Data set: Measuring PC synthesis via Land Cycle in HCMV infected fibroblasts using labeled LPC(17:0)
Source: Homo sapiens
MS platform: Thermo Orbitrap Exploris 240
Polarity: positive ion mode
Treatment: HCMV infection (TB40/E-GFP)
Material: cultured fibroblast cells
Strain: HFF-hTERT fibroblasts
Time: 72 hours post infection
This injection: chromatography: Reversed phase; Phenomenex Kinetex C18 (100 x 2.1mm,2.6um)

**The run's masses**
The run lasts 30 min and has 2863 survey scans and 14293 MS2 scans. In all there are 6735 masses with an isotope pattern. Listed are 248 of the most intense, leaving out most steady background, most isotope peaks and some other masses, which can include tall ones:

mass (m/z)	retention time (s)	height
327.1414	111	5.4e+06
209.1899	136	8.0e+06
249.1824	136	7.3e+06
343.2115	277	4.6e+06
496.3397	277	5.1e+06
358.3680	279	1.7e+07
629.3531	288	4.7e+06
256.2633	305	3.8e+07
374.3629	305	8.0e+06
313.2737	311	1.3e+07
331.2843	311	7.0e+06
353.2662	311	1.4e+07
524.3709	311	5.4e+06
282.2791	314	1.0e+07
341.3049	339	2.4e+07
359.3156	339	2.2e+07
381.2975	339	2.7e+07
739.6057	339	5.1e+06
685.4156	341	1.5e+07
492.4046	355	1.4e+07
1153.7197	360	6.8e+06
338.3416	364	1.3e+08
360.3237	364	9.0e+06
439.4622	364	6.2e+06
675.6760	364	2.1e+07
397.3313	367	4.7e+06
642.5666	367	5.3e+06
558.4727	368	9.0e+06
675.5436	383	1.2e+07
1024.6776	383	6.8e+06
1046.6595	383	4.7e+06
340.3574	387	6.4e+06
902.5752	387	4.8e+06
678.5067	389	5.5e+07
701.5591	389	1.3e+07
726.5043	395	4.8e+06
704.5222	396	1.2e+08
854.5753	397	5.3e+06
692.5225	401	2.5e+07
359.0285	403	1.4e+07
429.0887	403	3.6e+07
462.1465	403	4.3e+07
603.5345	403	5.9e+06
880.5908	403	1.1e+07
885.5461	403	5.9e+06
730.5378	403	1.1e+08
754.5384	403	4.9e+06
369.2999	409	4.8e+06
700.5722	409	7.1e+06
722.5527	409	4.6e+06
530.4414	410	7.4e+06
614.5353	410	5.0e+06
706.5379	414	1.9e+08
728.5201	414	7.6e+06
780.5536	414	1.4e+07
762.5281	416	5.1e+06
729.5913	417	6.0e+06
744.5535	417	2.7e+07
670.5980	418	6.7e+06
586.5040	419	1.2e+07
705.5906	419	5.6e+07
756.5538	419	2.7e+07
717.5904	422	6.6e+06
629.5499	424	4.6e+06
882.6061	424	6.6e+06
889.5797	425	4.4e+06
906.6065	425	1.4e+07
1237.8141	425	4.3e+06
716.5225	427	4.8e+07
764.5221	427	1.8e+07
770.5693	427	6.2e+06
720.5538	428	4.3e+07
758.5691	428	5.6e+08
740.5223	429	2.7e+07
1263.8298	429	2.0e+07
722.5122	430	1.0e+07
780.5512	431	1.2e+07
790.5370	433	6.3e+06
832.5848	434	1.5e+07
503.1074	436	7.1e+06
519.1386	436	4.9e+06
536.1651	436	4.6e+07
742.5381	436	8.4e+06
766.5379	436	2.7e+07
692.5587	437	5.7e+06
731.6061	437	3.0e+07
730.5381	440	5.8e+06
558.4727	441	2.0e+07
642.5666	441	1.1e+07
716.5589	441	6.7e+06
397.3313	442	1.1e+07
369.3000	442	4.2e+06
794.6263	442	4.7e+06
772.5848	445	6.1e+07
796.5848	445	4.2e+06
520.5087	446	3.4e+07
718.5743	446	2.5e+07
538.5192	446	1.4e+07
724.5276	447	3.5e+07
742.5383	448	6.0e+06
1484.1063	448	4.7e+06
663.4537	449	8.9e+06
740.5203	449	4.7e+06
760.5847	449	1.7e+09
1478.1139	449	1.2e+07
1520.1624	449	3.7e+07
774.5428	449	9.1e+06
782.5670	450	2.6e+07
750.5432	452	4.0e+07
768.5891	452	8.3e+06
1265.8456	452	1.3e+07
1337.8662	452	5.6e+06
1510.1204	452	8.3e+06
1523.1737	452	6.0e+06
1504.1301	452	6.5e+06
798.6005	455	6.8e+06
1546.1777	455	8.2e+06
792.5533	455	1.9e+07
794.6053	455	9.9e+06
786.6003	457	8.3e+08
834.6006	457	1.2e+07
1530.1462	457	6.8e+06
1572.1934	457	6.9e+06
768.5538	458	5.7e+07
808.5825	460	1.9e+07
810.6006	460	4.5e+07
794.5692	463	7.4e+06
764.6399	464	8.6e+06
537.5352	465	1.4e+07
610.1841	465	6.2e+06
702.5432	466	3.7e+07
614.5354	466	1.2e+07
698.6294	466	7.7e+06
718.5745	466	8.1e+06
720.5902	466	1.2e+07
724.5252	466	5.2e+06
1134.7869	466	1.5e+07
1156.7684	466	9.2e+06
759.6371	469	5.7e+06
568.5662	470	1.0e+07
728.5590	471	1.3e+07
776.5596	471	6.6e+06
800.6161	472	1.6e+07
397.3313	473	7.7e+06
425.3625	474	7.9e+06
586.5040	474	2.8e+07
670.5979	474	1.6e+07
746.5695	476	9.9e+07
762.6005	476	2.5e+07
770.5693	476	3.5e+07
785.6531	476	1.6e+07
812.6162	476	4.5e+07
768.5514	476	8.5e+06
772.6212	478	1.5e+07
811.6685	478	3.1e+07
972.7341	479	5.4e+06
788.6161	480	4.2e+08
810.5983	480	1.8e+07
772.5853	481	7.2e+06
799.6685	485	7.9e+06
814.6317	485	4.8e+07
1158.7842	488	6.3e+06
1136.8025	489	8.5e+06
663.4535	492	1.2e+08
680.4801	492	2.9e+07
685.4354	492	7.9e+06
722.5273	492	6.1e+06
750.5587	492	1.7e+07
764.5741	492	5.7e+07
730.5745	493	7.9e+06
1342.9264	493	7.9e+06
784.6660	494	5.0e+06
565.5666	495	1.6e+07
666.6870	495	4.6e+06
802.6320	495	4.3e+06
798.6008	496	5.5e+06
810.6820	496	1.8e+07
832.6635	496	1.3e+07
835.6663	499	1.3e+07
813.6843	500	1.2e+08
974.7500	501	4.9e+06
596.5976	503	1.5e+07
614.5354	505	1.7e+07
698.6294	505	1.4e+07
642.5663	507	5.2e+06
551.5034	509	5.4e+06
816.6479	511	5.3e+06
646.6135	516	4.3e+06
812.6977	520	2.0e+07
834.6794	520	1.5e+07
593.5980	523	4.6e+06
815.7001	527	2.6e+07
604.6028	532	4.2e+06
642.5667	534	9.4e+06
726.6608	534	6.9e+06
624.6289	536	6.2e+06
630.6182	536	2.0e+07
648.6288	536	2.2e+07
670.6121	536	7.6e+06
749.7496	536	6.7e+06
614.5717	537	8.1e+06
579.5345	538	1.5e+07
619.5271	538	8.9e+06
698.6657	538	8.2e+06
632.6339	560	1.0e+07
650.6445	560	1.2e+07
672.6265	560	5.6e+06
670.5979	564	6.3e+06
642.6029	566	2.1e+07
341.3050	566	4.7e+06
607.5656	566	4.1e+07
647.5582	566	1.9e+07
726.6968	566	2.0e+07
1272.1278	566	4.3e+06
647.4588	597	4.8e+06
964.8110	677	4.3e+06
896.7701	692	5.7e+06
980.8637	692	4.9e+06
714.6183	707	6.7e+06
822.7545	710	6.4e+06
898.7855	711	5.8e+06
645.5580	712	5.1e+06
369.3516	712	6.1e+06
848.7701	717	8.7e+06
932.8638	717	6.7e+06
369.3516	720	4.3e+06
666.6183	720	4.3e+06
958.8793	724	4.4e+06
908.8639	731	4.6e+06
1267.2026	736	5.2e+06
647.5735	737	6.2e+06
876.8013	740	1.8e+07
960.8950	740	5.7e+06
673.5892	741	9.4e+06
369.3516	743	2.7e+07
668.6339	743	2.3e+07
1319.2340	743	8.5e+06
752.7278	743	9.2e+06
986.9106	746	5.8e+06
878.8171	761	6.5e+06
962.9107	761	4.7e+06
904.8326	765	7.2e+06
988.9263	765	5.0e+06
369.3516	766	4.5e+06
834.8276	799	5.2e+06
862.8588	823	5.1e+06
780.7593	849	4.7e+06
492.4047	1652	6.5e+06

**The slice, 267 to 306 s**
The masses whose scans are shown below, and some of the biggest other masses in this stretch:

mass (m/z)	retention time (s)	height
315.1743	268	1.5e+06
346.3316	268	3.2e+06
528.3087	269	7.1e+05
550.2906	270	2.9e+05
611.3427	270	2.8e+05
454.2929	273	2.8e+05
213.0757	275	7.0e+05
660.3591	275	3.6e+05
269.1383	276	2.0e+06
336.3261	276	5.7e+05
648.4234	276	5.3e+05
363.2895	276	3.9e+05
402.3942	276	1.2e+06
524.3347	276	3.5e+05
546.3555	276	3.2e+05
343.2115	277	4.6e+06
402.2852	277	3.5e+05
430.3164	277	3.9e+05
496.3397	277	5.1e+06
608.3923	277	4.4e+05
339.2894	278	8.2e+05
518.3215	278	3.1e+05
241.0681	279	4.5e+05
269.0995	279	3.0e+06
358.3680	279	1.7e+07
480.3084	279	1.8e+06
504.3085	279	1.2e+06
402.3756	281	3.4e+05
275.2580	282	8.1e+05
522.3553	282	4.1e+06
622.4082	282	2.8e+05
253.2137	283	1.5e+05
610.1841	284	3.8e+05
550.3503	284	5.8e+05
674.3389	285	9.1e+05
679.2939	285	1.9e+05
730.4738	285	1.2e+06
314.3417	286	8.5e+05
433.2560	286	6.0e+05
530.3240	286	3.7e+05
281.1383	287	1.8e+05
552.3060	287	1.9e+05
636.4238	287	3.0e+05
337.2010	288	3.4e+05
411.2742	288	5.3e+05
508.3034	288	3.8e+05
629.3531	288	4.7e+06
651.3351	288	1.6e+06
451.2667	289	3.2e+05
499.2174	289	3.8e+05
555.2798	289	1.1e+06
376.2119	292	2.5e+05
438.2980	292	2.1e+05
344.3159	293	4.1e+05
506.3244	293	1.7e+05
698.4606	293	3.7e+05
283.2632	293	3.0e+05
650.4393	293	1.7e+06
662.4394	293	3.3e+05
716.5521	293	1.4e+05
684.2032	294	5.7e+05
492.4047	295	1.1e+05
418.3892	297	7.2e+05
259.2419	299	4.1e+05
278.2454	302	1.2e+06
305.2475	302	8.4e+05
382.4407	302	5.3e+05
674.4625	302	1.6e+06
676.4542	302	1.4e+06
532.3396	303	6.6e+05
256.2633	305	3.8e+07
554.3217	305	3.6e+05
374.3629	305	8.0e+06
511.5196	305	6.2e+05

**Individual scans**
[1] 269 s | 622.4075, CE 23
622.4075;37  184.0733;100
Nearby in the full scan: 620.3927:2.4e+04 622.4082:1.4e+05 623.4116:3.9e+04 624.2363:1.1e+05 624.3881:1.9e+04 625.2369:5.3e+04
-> Probably PC 23:1;O, C31H60NO9P, as [M+H]+. (p = 0.82).
Peaks:
  m/z 622.4075 C31H61NO9P+ precursor
  m/z 184.0733 C5H15NO4P+

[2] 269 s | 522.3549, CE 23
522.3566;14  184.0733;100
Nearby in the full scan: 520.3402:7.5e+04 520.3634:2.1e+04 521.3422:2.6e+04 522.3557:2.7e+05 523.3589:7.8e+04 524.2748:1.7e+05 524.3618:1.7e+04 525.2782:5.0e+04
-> Ion formula C26H53NO7P+; adduct and structure open. (p = 1.00). Likely class: Glycerophospholipids.
Peaks:
  m/z 522.3566 C26H53NO7P+ precursor
  m/z 184.0733 C5H15NO4P+

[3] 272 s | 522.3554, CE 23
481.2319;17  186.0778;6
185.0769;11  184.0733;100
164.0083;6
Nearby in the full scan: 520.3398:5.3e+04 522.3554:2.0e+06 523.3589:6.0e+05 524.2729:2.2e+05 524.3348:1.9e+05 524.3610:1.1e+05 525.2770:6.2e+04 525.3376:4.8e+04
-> Ion formula C26H53NO7P+; adduct and structure open. (p = 0.97). Likely class: Glycerophospholipids. A better scan would help confirm this.
Peaks:
  m/z 184.0733 C5H15NO4P+

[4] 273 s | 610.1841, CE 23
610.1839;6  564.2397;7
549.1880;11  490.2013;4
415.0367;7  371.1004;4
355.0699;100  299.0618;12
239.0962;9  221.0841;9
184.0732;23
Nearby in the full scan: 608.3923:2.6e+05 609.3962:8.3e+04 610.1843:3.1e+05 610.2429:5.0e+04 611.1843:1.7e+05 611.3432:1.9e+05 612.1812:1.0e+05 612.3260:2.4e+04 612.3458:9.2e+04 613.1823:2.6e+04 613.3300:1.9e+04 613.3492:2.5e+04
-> Likely siloxane background ion. (p = 0.95)

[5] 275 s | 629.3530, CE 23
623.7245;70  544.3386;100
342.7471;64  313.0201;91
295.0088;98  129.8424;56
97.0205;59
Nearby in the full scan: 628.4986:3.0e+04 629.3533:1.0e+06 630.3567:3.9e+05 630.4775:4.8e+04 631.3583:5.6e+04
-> Ion formula probably C32H53O12+. This ion alone may not settle the call.

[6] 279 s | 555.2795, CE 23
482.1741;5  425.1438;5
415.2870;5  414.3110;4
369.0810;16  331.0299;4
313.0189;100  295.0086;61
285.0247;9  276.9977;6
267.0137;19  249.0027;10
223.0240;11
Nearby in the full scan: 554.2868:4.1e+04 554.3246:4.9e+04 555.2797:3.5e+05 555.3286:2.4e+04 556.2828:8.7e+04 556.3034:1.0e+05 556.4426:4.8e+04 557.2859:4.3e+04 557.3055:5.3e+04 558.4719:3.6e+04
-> Ion formula probably C28H43O11+. (p = 0.50).
Peaks:
  m/z 425.1438 C20H25O10+
  m/z 369.0810 C16H17O10+
  m/z 331.0299 C12H11O11+
  m/z 313.0189 C12H9O10+
  m/z 295.0086 C12H7O9+
  m/z 285.0247 C11H9O9+
  m/z 267.0137 C11H7O8+
  m/z 223.0240 C10H7O6+

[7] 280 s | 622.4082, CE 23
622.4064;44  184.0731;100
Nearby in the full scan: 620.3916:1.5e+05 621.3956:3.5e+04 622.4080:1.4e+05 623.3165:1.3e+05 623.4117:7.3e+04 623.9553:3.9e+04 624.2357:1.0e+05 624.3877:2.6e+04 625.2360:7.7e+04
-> Ion formula C31H61NO9P+; adduct and structure open. (p = 0.97). Likely class: Glycerophospholipids.
Peaks:
  m/z 622.4064 C31H61NO9P+ precursor
  m/z 184.0731 C5H15NO4P+

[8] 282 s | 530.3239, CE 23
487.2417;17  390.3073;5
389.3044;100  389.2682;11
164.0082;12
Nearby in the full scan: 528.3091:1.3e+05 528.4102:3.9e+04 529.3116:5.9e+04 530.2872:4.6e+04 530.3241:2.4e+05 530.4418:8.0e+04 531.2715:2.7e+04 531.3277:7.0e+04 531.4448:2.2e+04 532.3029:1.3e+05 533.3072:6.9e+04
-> Fragments are those of a lysophosphatidylethanolamine. Mass fits LPE 22:4, C27H48NO7P, as [M+H]+.
Peaks:
  m/z 389.3044 C25H41O3+
  m/z 389.2682 C24H37O4+

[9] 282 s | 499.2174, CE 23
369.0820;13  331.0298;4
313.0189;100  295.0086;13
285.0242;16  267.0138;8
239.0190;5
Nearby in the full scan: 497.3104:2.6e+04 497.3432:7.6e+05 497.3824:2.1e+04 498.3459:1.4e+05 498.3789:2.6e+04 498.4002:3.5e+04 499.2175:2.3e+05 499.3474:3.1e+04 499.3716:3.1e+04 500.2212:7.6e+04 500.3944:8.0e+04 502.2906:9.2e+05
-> Ion formula probably C24H35O11+. This ion alone may not settle the call. (p = 0.50).
Peaks:
  m/z 369.0820 C16H17O10+
  m/z 331.0298 C12H11O11+
  m/z 313.0189 C12H9O10+
  m/z 285.0242 C11H9O9+
  m/z 267.0138 C11H7O8+
  m/z 239.0190 C10H7O7+

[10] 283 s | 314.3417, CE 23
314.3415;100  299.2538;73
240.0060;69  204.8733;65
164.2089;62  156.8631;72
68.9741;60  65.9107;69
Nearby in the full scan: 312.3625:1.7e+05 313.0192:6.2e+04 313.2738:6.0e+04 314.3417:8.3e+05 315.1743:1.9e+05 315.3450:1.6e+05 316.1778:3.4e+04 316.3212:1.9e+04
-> Ion formula C20H44NO+; adduct and structure open. A better scan would help confirm this. Some main peaks are unassigned, so the spectrum may be mixed.

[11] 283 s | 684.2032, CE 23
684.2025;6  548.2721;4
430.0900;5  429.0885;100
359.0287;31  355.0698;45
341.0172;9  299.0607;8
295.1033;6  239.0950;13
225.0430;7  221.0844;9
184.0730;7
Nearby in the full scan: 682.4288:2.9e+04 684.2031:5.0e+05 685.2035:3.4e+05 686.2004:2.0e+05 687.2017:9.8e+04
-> Likely siloxane background ion. (p = 0.95)

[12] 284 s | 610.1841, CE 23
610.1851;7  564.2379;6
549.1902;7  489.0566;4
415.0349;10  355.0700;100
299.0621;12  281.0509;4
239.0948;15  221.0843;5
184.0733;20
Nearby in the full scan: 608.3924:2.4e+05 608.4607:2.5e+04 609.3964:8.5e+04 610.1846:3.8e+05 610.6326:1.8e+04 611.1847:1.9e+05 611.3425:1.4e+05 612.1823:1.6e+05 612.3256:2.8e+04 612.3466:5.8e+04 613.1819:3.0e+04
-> Likely siloxane background ion. (p = 0.95)

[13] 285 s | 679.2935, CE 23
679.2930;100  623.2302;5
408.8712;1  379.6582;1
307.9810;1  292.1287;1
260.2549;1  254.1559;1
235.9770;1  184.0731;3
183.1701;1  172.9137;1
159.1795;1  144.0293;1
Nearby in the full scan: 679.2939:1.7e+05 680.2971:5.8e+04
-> Mass differences fit C4H8 to 623.2302.

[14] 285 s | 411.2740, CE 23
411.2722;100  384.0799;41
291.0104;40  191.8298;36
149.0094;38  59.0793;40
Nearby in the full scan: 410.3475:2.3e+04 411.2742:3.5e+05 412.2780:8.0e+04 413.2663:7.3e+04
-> Ion formula probably C23H39O6+. This ion alone may not settle the call.

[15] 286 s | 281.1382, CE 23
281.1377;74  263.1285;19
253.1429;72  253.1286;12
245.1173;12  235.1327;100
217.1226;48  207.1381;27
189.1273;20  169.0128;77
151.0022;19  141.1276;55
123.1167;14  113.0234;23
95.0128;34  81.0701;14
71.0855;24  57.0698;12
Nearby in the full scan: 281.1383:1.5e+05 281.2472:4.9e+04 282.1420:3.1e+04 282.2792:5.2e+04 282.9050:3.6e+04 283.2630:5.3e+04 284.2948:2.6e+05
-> Ion formula C15H21O5+; adduct and structure open. (p = 1.00).
Peaks:
  m/z 281.1377 C15H21O5+ precursor
  m/z 263.1285 C15H19O4+ (H2O lost)
  m/z 253.1429 C14H21O4+ (CO lost)
  m/z 245.1173 C15H17O3+ (2 H2O lost)
  m/z 235.1327 C14H19O3+ (CH2O2 lost)
  m/z 217.1226 C14H17O2+ (CH2O2 + H2O lost)
  m/z 207.1381 C13H19O2+ (C2H2O3 lost)
  m/z 189.1273 C13H17O+ (C2H4O4 lost)
  m/z 169.0128 C7H5O5+
  m/z 141.1276 C9H17O+
  m/z 123.1167 C9H15+
  m/z 113.0234 C5H5O3+
  m/z 95.0128 C5H3O2+
  m/z 81.0701 C6H9+
  m/z 71.0855 C5H11+
  m/z 57.0698 C4H9+

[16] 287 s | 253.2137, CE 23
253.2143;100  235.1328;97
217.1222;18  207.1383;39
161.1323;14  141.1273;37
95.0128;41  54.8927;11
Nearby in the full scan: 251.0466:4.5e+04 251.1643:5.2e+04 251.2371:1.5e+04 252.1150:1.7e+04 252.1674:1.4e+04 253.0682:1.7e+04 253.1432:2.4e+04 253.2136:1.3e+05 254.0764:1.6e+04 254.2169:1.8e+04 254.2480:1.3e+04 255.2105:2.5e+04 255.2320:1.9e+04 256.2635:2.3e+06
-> No confident match or formula.

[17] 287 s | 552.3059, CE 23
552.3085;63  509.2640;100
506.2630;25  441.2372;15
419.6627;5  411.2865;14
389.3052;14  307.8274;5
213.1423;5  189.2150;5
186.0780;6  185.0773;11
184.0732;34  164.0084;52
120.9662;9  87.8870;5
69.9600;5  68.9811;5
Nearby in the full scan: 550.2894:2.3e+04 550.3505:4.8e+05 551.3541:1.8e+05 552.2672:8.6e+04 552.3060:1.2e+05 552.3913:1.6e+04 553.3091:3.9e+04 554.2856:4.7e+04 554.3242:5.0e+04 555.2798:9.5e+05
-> Appears at about the same time as scan 8, and together they fit one molecule, C27H48NO7P, as [M+H]+ there and [M+Na]+ here. The ion is then C27H48NNaO7P+.
Peaks:
  m/z 552.3085 C27H48NNaO7P+ precursor
  m/z 509.2640 C25H43NaO7P+ (C2H5N lost)
  m/z 506.2630 C25H42NNaO6P+ (C2H6O lost)
  m/z 441.2372 C21H39NaO6P+
  m/z 411.2865 C25H40NaO3+
  m/z 389.3052 C25H41O3+
  m/z 164.0084 C2H8NNaO4P+

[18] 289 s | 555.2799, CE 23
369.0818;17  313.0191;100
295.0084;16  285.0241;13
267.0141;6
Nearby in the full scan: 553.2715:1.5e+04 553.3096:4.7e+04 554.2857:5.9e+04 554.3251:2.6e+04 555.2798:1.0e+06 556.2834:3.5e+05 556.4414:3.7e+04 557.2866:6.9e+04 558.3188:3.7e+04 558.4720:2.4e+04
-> Ion formula probably C28H43O11+. (p = 0.50).
Peaks:
  m/z 369.0818 C16H17O10+
  m/z 313.0191 C12H9O10+
  m/z 295.0084 C12H7O9+
  m/z 285.0241 C11H9O9+
  m/z 267.0141 C11H7O8+

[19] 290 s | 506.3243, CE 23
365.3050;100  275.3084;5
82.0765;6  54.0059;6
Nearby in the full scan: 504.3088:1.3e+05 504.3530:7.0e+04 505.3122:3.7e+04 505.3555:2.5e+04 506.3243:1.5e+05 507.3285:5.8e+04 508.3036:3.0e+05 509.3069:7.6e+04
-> Ion formula probably C25H49NO7P+. (p = 0.89). Likely class: Glycerophospholipids.
Peaks:
  m/z 365.3050 C23H41O3+

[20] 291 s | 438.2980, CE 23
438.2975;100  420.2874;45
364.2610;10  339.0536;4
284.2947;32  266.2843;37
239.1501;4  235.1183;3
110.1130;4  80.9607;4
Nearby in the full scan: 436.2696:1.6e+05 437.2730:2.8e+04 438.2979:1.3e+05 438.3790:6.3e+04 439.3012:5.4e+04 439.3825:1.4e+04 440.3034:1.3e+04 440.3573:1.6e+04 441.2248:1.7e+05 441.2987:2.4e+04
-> [M+H]+ of LPE O-16:1, C21H44NO6P. (p = 0.92).
Peaks:
  m/z 438.2975 C21H45NO6P+ precursor
  m/z 420.2874 C21H43NO5P+ (H2O lost)
  m/z 364.2610 C18H39NO4P+ (C3H6O2 lost)
  m/z 284.2947 C18H38NO+
  m/z 266.2843 C18H36N+

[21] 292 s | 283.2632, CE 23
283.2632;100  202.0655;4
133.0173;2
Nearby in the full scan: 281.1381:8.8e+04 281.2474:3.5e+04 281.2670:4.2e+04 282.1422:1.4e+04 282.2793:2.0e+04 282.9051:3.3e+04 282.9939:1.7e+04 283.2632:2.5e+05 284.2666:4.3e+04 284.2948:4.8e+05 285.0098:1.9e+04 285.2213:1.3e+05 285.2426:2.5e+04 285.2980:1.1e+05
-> Ion formula C18H35O2+; adduct and structure open. Possibly formed in the source.

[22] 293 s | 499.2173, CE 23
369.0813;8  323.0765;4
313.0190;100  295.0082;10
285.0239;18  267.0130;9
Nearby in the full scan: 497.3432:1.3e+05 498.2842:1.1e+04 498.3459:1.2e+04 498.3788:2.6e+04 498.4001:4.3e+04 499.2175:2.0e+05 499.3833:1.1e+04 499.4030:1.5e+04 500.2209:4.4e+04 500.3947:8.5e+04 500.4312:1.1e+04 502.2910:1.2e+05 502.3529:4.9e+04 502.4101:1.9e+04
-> Precursor ion composition C24H35O11+; no structure assigned.
Peaks:
  m/z 369.0813 C16H17O10+
  m/z 323.0765 C15H15O8+
  m/z 313.0190 C12H9O10+
  m/z 285.0239 C11H9O9+
  m/z 267.0130 C11H7O8+

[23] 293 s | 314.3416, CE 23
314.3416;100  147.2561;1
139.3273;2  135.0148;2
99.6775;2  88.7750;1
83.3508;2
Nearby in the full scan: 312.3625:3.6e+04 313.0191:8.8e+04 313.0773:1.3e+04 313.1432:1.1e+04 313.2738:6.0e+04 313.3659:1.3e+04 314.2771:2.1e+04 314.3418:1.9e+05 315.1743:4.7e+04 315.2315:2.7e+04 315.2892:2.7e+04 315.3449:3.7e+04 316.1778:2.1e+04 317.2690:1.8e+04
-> Ion formula C20H44NO+; adduct and structure open. A better scan would help confirm this.

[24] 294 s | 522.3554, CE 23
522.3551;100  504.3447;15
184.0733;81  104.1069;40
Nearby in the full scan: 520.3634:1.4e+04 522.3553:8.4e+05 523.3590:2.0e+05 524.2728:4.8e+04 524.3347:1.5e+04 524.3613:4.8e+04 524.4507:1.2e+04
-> Lipid: LPC 18:1 (C26H52NO7P, [M+H]+). Double-bond position and branching are not determined.
Peaks:
  m/z 522.3551 C26H53NO7P+ precursor
  m/z 504.3447 C26H51NO6P+ (H2O lost)
  m/z 184.0733 C5H15NO4P+
  m/z 104.1069 C5H14NO+

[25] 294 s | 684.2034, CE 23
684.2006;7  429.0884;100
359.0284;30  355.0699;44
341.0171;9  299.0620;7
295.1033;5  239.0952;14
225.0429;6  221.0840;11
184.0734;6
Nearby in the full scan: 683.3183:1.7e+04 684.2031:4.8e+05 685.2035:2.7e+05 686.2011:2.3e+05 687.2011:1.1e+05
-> Likely siloxane background ion. (p = 0.95)

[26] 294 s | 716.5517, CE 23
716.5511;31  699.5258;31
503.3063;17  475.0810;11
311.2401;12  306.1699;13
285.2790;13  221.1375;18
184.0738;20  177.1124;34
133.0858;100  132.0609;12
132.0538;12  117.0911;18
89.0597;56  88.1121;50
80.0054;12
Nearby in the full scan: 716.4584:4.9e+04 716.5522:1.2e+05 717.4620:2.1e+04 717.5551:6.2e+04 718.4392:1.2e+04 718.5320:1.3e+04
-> Ion formula probably C36H78NO12+. (p = 0.78).
Peaks:
  m/z 716.5511 C36H78NO12+ precursor
  m/z 699.5258 C36H75O12+ (NH3 lost)
  m/z 503.3063 C22H47O12+
  m/z 306.1699 C17H24NO4+
  m/z 285.2790 C18H37O2+
  m/z 221.1375 C10H21O5+
  m/z 177.1124 C8H17O4+
  m/z 133.0858 C6H13O3+
  m/z 117.0911 C6H13O2+
  m/z 89.0597 C4H9O2+

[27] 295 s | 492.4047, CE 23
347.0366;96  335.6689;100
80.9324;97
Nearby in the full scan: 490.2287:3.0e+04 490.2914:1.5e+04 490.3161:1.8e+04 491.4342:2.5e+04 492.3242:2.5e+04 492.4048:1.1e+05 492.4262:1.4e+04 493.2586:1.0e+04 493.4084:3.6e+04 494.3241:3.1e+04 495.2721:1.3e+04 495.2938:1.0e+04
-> Ion formula probably C30H54NO4+. A better scan would help confirm this. Some main peaks are unassigned, so the spectrum may be mixed.

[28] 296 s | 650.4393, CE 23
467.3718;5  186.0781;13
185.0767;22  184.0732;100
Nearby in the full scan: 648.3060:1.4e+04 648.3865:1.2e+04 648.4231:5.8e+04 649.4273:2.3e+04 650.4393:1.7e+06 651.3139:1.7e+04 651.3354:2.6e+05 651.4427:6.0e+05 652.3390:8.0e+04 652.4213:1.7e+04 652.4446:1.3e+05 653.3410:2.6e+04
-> [M+H]+ of PC 25:1;O, C33H64NO9P. (p = 0.92).
Peaks:
  m/z 467.3718 C28H51O5+
  m/z 184.0732 C5H15NO4P+

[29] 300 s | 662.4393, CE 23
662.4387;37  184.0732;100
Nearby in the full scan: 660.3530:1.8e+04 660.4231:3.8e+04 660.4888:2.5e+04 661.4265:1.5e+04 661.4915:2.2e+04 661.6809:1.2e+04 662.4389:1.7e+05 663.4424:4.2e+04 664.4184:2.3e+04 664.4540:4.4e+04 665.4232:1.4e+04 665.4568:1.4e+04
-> Ion formula probably C34H65NO9P+. (p = 0.57).
Peaks:
  m/z 662.4387 C34H65NO9P+ precursor
  m/z 184.0732 C5H15NO4P+

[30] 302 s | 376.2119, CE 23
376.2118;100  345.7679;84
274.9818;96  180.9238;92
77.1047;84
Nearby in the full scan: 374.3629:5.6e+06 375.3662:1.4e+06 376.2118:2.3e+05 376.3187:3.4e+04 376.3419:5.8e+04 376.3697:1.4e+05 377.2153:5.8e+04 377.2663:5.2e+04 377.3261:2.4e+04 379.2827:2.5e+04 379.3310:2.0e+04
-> Ion formula probably C21H30NO5+. A better scan would help confirm this. The spectrum may be mixed.

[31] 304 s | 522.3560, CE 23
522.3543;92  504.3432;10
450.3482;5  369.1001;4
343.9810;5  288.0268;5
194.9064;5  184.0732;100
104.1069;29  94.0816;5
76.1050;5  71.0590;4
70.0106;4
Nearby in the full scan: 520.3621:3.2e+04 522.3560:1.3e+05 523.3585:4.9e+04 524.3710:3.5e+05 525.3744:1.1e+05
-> Level 3: LPC 18:1 | C26H52NO7P | [M+H]+. The chain is known only by its carbons and double bonds.
Peaks:
  m/z 522.3543 C26H53NO7P+ precursor
  m/z 504.3432 C26H51NO6P+ (H2O lost)
  m/z 184.0732 C5H15NO4P+
  m/z 104.1069 C5H14NO+

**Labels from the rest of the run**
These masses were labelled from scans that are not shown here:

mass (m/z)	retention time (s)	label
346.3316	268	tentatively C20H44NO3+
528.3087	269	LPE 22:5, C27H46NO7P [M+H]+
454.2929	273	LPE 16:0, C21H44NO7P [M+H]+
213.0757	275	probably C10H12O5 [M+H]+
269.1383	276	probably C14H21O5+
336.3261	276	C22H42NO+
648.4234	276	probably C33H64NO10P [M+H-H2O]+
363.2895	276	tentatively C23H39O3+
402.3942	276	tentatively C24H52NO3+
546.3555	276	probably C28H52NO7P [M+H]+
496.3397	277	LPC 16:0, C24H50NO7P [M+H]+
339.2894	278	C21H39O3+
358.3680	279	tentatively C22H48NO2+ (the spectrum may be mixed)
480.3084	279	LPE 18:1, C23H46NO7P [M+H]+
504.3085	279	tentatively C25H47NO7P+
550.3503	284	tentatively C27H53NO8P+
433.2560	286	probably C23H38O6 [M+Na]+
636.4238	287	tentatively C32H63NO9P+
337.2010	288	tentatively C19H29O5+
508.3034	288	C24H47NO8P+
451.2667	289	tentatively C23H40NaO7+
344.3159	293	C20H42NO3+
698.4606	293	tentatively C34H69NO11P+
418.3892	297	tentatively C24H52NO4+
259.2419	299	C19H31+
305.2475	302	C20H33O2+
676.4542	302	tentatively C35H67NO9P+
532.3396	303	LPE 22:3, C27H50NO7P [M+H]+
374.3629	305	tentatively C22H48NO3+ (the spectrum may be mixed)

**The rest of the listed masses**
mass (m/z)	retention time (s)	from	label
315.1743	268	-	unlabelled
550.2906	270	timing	probably [M+Na]+ of the molecule that gives 528.3087 (LPE 22:5)
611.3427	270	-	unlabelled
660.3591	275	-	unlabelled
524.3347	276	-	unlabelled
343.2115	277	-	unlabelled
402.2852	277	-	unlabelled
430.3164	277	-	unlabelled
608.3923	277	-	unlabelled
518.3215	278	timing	probably [M+Na]+ of the molecule that gives 496.3397 (LPC 16:0)
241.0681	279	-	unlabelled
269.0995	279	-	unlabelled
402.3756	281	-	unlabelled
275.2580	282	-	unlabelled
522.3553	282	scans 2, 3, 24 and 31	LPC 18:1, C26H52NO7P [M+H]+
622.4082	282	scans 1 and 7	likely PC 23:1;O, C31H60NO9P [M+H]+
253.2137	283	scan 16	unlabelled
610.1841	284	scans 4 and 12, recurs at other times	probably a siloxane background ion (perhaps background, or a peak's tail)
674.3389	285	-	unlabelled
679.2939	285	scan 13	unlabelled
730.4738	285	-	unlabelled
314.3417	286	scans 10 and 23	probably C20H44NO+ (the spectrum may be mixed)
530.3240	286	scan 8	LPE 22:4, C27H48NO7P [M+H]+
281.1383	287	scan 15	C15H21O5+
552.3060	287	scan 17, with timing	probably [M+Na]+ of the molecule that gives 530.3240 (LPE 22:4)
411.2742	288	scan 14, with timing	probably [M+H]+ of the molecule that gives 433.2560 (C23H38O6)
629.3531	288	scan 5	tentatively C32H53O12+
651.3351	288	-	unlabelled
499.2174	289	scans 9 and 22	tentatively C24H35O11+
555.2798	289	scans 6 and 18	tentatively C28H43O11+
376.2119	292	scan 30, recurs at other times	tentatively C21H30NO5+ (the spectrum may be mixed) (perhaps background, or a peak's tail)
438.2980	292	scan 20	LPE O-16:1, C21H44NO6P [M+H]+
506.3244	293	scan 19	tentatively C25H49NO7P+
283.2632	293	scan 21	probably C18H35O2+
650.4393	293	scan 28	PC 25:1;O, C33H64NO9P [M+H]+
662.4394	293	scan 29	tentatively C34H65NO9P+
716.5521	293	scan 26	tentatively C36H78NO12+
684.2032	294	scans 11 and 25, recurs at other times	probably a siloxane background ion (perhaps background, or a peak's tail)
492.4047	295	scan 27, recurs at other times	tentatively C30H54NO4+ (the spectrum may be mixed) (perhaps background, or a peak's tail)
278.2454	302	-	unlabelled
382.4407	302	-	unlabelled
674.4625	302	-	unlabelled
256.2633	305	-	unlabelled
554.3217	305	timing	probably [M+Na]+ of the molecule that gives 532.3396 (LPE 22:3)
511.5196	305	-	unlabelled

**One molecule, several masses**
- At 269 s, 2 masses probably come from one molecule, LPE 22:5 (C27H46NO7P): 528.3087 [M+H]+ and 550.2906 [M+Na]+.
- At 277 s, 2 masses probably come from one molecule, LPC 16:0 (C24H50NO7P): 496.3397 [M+H]+ and 518.3215 [M+Na]+.
- At 286 s, 2 masses probably come from one molecule, C23H38O6: 433.2560 [M+Na]+ and 411.2742 [M+H]+.
- At 286 s, 2 masses probably come from one molecule, LPE 22:4 (C27H48NO7P): 530.3240 [M+H]+ and 552.3060 [M+Na]+.
- At 303 s, 2 masses probably come from one molecule, LPE 22:3 (C27H50NO7P): 532.3396 [M+H]+ and 554.3217 [M+Na]+.